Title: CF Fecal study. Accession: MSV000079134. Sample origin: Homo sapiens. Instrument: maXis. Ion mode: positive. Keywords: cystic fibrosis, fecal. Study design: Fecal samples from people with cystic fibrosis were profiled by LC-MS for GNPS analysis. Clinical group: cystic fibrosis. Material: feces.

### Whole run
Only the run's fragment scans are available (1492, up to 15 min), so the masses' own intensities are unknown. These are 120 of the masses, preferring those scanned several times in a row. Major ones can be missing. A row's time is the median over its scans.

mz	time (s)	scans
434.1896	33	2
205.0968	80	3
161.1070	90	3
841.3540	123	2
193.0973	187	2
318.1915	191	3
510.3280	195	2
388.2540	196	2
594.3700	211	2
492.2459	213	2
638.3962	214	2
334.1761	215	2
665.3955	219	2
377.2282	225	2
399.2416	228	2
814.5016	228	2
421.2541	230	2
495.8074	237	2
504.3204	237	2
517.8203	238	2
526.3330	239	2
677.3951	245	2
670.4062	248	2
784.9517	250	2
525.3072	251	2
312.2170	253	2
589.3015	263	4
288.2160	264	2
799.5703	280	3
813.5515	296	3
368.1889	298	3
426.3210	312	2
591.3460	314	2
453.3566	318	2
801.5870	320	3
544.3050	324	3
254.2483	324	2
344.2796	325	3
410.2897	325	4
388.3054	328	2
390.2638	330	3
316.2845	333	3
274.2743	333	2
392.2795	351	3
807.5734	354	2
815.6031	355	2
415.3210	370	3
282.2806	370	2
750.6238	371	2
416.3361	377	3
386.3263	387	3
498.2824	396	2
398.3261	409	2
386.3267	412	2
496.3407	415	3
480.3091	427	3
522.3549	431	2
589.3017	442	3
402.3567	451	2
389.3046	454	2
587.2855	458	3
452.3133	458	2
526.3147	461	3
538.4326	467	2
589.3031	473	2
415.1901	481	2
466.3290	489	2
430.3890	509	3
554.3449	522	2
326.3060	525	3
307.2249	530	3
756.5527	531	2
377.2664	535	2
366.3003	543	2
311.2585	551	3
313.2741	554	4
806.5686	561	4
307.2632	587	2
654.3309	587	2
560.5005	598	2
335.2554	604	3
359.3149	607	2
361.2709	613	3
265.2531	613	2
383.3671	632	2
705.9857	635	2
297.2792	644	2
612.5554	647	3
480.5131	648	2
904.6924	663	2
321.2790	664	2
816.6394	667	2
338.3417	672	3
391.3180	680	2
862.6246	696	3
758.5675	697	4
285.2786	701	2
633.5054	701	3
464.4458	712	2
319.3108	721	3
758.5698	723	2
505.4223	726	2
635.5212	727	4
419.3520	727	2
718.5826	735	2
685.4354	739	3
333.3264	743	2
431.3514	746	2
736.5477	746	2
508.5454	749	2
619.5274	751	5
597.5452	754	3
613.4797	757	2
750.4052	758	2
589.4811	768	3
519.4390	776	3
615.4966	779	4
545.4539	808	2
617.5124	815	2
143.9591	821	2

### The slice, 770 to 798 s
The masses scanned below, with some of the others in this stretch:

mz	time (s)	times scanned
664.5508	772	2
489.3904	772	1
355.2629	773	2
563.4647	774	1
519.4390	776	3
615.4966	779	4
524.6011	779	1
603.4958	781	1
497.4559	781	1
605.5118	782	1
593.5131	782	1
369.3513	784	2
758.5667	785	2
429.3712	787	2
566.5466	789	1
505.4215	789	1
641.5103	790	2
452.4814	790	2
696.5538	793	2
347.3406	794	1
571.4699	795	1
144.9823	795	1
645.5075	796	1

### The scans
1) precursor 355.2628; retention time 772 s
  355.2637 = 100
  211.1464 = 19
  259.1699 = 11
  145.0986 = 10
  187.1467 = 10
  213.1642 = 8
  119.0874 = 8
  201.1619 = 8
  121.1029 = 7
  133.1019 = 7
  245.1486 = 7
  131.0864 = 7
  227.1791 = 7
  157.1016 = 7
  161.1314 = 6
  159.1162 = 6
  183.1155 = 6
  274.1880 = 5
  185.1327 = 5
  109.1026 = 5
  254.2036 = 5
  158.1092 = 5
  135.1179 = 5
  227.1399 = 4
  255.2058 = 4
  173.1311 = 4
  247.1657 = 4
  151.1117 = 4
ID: Composition C24H35O2+; not identified further. Possibly formed in the source. (p = 1.00).
Assigned peaks:
  131.0864 C10H11+
  133.1019 C10H13+
  151.1117 C10H15O+
  157.1016 C12H13+ (loss of C12H22O2)
  158.1092 C12H14+•
  159.1162 C12H15+ (loss of C12H20O2)
  161.1314 C12H17+ (loss of C12H18O2)
  173.1311 C13H17+ (loss of C11H18O2)
  183.1155 C14H15+ (loss of C10H20O2)
  185.1327 C14H17+ (loss of C10H18O2)
  187.1467 C14H19+ (loss of C10H16O2)
  211.1464 C16H19+ (loss of C8H16O2)
  213.1642 C16H21+ (loss of C8H14O2)
  227.1791 C17H23+ (loss of C7H12O2)
  254.2036 C19H26+•
  259.1699 C17H23O2+ (loss of C7H12)
  355.2637 precursor

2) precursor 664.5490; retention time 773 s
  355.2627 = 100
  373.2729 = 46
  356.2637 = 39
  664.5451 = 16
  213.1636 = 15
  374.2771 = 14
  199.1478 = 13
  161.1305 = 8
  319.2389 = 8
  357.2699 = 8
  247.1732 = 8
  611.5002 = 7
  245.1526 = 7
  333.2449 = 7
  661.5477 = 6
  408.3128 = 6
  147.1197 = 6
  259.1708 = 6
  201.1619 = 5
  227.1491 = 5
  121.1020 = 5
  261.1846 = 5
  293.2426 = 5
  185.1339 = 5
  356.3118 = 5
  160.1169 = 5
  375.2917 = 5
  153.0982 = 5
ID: [M+NH4]+ of C40H70O6; a weak lead is CCCCCCCCCCCCCCCC(=O)OC1CCC2(C)C(C1)CC(O)C1C2CC(O)C2(C)C(C(C)CCC(=O)O)CCC12 or something close to it. (p = 0.50). Likely class: Steroids and steroid derivatives.
Assigned peaks:
  121.1020 C9H13+
  199.1478 C15H19+
  213.1636 C16H21+
  245.1526 C16H21O2+
  259.1708 C17H23O2+
  261.1846 C17H25O2+
  355.2627 C24H35O2+
  375.2917 C24H39O3+
  408.3128 C24H42NO4+
  611.5002 C40H67O4+ (loss of 2 H2O + NH3)
  664.5451 precursor

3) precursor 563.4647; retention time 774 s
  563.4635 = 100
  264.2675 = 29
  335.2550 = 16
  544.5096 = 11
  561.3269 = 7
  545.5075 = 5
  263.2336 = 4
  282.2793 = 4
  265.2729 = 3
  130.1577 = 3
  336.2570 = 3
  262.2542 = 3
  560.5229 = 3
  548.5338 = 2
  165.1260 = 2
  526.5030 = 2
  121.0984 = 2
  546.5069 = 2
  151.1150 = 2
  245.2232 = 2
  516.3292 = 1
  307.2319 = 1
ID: Best ion formula, uncertain: C30H63N2O7+. (p = 0.63).
Assigned peaks:
  130.1577 C8H20N+
  165.1260 C11H17O+
  245.2232 C13H29N2O2+
  262.2542 C18H32N+
  263.2336 C13H31N2O3+
  264.2675 C18H34N+
  282.2793 C18H36NO+
  335.2550 C16H35N2O5+
  563.4635 precursor
Chance of each structure for C30H59NO7 [M+NH4]+:
  CCCCCCCCCCCCCC=CC(O)C(CO)NC(=O)CCOCCOCCOCCOCCC, p=0.12
  none of these, p=0.88

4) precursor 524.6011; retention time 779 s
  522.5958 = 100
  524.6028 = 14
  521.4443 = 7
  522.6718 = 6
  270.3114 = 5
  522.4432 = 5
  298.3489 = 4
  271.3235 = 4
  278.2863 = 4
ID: Reads as inorganic or metal-containing ion. (p = 0.80)

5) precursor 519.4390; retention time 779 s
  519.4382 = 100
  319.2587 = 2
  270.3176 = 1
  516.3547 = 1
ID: Ion C31H60NaO4+, likely [M+Na]+ of C31H60O4; structure open. (p = 0.87). Likely class: Fatty Acyls. This ion alone may not settle the call.
Assigned peaks:
  319.2587 C19H36NaO2+
  519.4382 precursor

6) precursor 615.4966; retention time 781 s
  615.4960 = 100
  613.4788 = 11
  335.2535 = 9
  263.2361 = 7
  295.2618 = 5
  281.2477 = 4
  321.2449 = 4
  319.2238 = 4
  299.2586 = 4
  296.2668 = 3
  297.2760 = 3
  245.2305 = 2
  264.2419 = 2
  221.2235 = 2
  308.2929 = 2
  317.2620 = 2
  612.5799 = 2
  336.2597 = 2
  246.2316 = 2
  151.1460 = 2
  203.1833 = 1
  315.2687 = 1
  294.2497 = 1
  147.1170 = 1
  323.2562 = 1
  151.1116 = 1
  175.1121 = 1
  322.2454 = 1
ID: Best ion formula, uncertain: C37H68NaO5+. This ion alone may not settle the call. (p = 0.78).
Assigned peaks:
  147.1170 C11H15+
  151.1116 C10H15O+
  175.1121 C12H15O+
  281.2477 C18H33O2+
  299.2586 C18H35O3+
  315.2687 C22H35O+
  319.2238 C18H32NaO3+
  335.2535 C19H36NaO3+
  615.4960 precursor

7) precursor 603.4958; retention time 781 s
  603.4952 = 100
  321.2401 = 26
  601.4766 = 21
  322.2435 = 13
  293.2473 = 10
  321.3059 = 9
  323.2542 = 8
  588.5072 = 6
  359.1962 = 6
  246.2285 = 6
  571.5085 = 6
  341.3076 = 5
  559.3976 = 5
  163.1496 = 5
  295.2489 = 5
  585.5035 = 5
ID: Composition C36H68NaO5+; not identified further. A better scan would help confirm this.

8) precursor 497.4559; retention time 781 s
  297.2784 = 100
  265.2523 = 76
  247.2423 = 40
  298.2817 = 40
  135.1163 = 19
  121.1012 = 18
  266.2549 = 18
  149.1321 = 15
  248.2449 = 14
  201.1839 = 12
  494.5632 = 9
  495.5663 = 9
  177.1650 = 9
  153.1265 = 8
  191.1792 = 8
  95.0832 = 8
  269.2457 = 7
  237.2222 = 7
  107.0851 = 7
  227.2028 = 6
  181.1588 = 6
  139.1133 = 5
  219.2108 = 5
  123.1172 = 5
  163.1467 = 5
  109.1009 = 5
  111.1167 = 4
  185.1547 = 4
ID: Appears at about the same time as scan 5, and the two masses fit one molecule, C31H60O4, as [M+Na]+ there and [M+H]+ here. So this ion is probably C31H61O4+.
Assigned peaks:
  107.0851 C8H11+
  109.1009 C8H13+
  111.1167 C8H15+
  121.1012 C9H13+
  123.1172 C9H15+
  135.1163 C10H15+
  149.1321 C11H17+
  153.1265 C10H17O+
  163.1467 C12H19+
  181.1588 C12H21O+
  185.1547 C11H21O2+
  191.1792 C14H23+
  201.1839 C12H25O2+
  219.2108 C16H27+
  237.2222 C16H29O+
  247.2423 C18H31+
  265.2523 C18H33O+
  269.2457 C17H33O2+
  297.2784 C19H37O2+

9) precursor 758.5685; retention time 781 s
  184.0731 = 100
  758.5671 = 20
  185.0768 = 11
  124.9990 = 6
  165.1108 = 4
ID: Fragments are those of a phosphatidylcholine. Mass fits PC 34:2, C42H80NO8P, as [M+H]+.
Assigned peaks:
  124.9990 C2H6O4P+
  165.1108 C7H17O4+
  184.0731 C5H15NO4P+
  758.5671 precursor

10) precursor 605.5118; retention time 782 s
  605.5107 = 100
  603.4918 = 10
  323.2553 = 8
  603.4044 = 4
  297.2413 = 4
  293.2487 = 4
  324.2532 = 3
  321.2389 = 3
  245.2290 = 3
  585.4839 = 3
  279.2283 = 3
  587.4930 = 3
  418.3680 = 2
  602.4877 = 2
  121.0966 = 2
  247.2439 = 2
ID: Composition C36H70NaO5+; not identified further. This ion alone may not settle the call.

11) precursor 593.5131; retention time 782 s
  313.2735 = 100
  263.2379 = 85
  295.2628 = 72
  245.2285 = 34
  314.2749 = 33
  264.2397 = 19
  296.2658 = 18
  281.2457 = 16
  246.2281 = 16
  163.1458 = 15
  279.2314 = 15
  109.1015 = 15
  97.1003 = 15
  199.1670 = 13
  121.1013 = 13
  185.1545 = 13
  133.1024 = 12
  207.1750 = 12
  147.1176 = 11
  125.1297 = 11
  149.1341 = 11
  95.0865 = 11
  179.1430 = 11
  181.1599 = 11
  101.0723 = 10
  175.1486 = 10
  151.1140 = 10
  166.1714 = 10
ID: Best ion formula, uncertain: C37H69O5+.
Assigned peaks:
  95.0865 C7H11+
  97.1003 C7H13+
  109.1015 C8H13+
  121.1013 C9H13+
  147.1176 C11H15+
  175.1486 C13H19+
  179.1430 C12H19O+
  185.1545 C11H21O2+
  207.1750 C14H23O+
  263.2379 C18H31O+
  279.2314 C18H31O2+
  281.2457 C18H33O2+
  295.2628 C19H35O2+
  313.2735 C19H37O3+

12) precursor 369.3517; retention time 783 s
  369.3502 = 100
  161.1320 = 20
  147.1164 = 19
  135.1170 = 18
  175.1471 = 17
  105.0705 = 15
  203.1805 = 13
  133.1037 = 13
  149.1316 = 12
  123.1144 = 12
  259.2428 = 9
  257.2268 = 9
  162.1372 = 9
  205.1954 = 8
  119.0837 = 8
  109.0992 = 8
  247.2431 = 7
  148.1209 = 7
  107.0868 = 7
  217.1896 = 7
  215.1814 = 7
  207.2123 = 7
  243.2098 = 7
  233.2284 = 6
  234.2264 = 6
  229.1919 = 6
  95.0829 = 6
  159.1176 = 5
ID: Composition C27H45+; not identified further. (p = 1.00). Likely class: Steroids and steroid derivatives.
Assigned peaks:
  105.0705 C8H9+
  135.1170 C10H15+
  147.1164 C11H15+
  149.1316 C11H17+
  159.1176 C12H15+
  161.1320 C12H17+
  175.1471 C13H19+ (loss of C14H26)
  203.1805 C15H23+ (loss of C12H22)
  205.1954 C15H25+ (loss of C12H20)
  243.2098 C18H27+ (loss of C9H18)
  247.2431 C18H31+ (loss of C9H14)
  257.2268 C19H29+ (loss of C8H16)
  259.2428 C19H31+ (loss of C8H14)
  369.3502 precursor

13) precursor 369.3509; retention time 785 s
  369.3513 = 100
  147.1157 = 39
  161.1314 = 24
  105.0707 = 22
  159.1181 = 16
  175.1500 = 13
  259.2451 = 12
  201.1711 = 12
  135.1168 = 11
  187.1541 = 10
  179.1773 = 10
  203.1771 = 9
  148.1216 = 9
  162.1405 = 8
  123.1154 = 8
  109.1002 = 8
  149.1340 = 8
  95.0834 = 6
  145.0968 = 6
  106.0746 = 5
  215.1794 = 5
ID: Composition C27H45+; not identified further. (p = 0.97).
Assigned peaks:
  105.0707 C8H9+
  109.1002 C8H13+
  123.1154 C9H15+
  135.1168 C10H15+
  147.1157 C11H15+
  161.1314 C12H17+
  162.1405 C12H18+•
  215.1794 C16H23+ (loss of C11H22)
  369.3513 precursor

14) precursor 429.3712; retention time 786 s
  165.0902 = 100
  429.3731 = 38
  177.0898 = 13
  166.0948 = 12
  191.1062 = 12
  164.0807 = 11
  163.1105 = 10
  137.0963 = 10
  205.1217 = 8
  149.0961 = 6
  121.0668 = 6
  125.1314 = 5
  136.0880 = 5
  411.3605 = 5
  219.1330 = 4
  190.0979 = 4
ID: Composition C29H49O2+; not identified further. (p = 0.98). Likely class: Prenol lipids.
Assigned peaks:
  125.1314 C9H17+
  137.0963 C9H13O+
  149.0961 C10H13O+
  163.1105 C11H15O+
  165.0902 C10H13O2+
  177.0898 C11H13O2+
  191.1062 C12H15O2+
  205.1217 C13H17O2+
  411.3605 C29H47O+ (loss of H2O)
  429.3731 precursor
Chance of each structure for C29H48O2 [M+H]+:
  Cc1c(C)c2c(c(C)c1O)CCC(C)(C=CCC(C)CCCC(C)CCCC(C)C)O2, p=0.26
  none of these, p=0.74

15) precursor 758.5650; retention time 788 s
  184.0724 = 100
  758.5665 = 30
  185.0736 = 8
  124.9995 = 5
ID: Lipid PC 34:2 (C42H80NO8P, [M+H]+); chains and positions are not fixed. (p = 0.97).
Assigned peaks:
  124.9995 C2H6O4P+
  184.0724 C5H15NO4P+
  758.5665 precursor

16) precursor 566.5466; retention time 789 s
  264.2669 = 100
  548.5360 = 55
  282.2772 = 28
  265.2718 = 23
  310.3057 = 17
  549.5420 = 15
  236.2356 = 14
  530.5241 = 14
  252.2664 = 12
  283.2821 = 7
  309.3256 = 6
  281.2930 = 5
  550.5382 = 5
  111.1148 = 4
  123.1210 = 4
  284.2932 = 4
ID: [M+H]+ of Cer 18:1;O2/18:0, C36H71NO3; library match, given at the level the spectrum supports.
Assigned peaks:
  252.2664 C17H34N+
  264.2669 C18H34N+
  282.2772 C18H36NO+
  284.2932 C18H38NO+
  548.5360 C36H70NO2+ (loss of H2O)

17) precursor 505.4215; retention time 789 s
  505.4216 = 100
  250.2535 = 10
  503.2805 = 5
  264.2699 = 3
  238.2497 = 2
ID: Composition C30H58NaO4+; not identified further. This ion alone may not settle the call.

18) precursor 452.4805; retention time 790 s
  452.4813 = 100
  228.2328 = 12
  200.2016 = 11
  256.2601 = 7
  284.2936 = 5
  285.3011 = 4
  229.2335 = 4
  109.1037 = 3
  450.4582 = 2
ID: [M+H]+ of C30H61NO; a weak lead is N-hexadecyltetradecanamide, CCCCCCCCCCCCCCCCNC(=O)CCCCCCCCCCCCC or something close to it. (p = 0.52). Likely class: Fatty Acyls.
Assigned peaks:
  200.2016 C12H26NO+
  228.2328 C14H30NO+
  284.2936 C18H38NO+ (loss of C12H24)
  452.4813 precursor

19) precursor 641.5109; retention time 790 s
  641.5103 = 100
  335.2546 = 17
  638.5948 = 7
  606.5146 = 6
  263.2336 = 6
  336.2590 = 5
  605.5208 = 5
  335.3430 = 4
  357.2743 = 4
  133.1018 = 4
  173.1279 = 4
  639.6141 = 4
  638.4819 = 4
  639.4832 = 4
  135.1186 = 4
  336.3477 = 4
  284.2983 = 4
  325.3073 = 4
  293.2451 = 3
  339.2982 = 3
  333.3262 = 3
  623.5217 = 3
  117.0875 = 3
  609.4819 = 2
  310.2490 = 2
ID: Precursor loses CH4O to 609.4819. By mass alone: 133.1018 C10H13+.

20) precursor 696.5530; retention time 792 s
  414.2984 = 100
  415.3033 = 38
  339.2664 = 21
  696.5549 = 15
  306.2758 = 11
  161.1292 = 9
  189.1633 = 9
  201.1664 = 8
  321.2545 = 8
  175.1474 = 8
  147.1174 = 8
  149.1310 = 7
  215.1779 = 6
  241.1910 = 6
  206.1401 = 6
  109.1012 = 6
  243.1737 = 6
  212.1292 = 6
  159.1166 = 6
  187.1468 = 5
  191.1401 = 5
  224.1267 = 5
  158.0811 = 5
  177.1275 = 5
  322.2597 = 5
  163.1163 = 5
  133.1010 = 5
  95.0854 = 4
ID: Best ion formula, uncertain: C44H74NO5+. (p = 0.81).
Assigned peaks:
  95.0854 C7H11+
  109.1012 C8H13+
  133.1010 C10H13+
  147.1174 C11H15+
  158.0811 C7H12NO3+
  159.1166 C12H15+
  175.1474 C13H19+
  177.1275 C12H17O+
  187.1468 C14H19+
  189.1633 C14H21+
  212.1292 C11H18NO3+
  215.1779 C16H23+
  224.1267 C12H18NO3+
  243.1737 C17H23O+
  322.2597 C16H36NO5+
  339.2664 C24H35O+
  414.2984 C26H40NO3+
  696.5549 precursor

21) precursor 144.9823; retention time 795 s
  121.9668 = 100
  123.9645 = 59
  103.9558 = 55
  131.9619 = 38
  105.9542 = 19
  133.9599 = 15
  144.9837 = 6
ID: Reads as inorganic or metal-containing ion. (p = 0.80)

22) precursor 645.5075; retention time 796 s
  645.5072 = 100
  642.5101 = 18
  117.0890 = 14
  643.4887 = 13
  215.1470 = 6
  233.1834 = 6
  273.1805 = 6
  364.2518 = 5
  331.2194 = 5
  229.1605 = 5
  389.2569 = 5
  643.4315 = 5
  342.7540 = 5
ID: Best ion formula, uncertain: C40H69O6+. A better scan would help confirm this.

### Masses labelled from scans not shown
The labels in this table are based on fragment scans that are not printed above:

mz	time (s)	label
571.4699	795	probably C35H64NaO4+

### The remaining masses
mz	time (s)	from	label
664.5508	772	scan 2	tentatively CCCCCCCCCCCCCCCC(=O)OC1CCC2(C)C(C1)CC(O)C1C2CC(O)C2(C)C(C(C)CCC(=O)O)CCC12 or an isomer, C40H70O6 [M+NH4]+
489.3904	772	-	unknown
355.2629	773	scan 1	C24H35O2+
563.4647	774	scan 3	tentatively C30H63N2O7+
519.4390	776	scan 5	probably C31H60O4 [M+Na]+
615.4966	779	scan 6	tentatively C37H68NaO5+
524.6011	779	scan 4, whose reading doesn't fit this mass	unknown
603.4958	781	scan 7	probably C36H68NaO5+
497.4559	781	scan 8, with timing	probably [M+H]+ of the molecule that gives 519.4390 (C31H60O4)
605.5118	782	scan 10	probably C36H70NaO5+
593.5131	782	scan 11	tentatively C37H69O5+
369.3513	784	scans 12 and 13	C27H45+
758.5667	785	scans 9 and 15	PC 34:2, C42H80NO8P [M+H]+
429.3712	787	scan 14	C29H49O2+
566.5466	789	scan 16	putatively Cer 18:1;O2/18:0, C36H71NO3 [M+H]+
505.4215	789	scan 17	probably C30H58NaO4+
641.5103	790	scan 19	unknown
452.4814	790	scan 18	tentatively N-hexadecyltetradecanamide or an isomer, C30H61NO [M+H]+
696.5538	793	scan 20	tentatively C44H74NO5+
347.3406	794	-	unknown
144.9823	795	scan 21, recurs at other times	probably an inorganic or metal-containing ion (perhaps background, or a peak's tail)
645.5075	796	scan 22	tentatively C40H69O6+

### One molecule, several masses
- At 776 s, 2 masses probably come from one molecule, C31H60O4: 519.4390 [M+Na]+ and 497.4559 [M+H]+.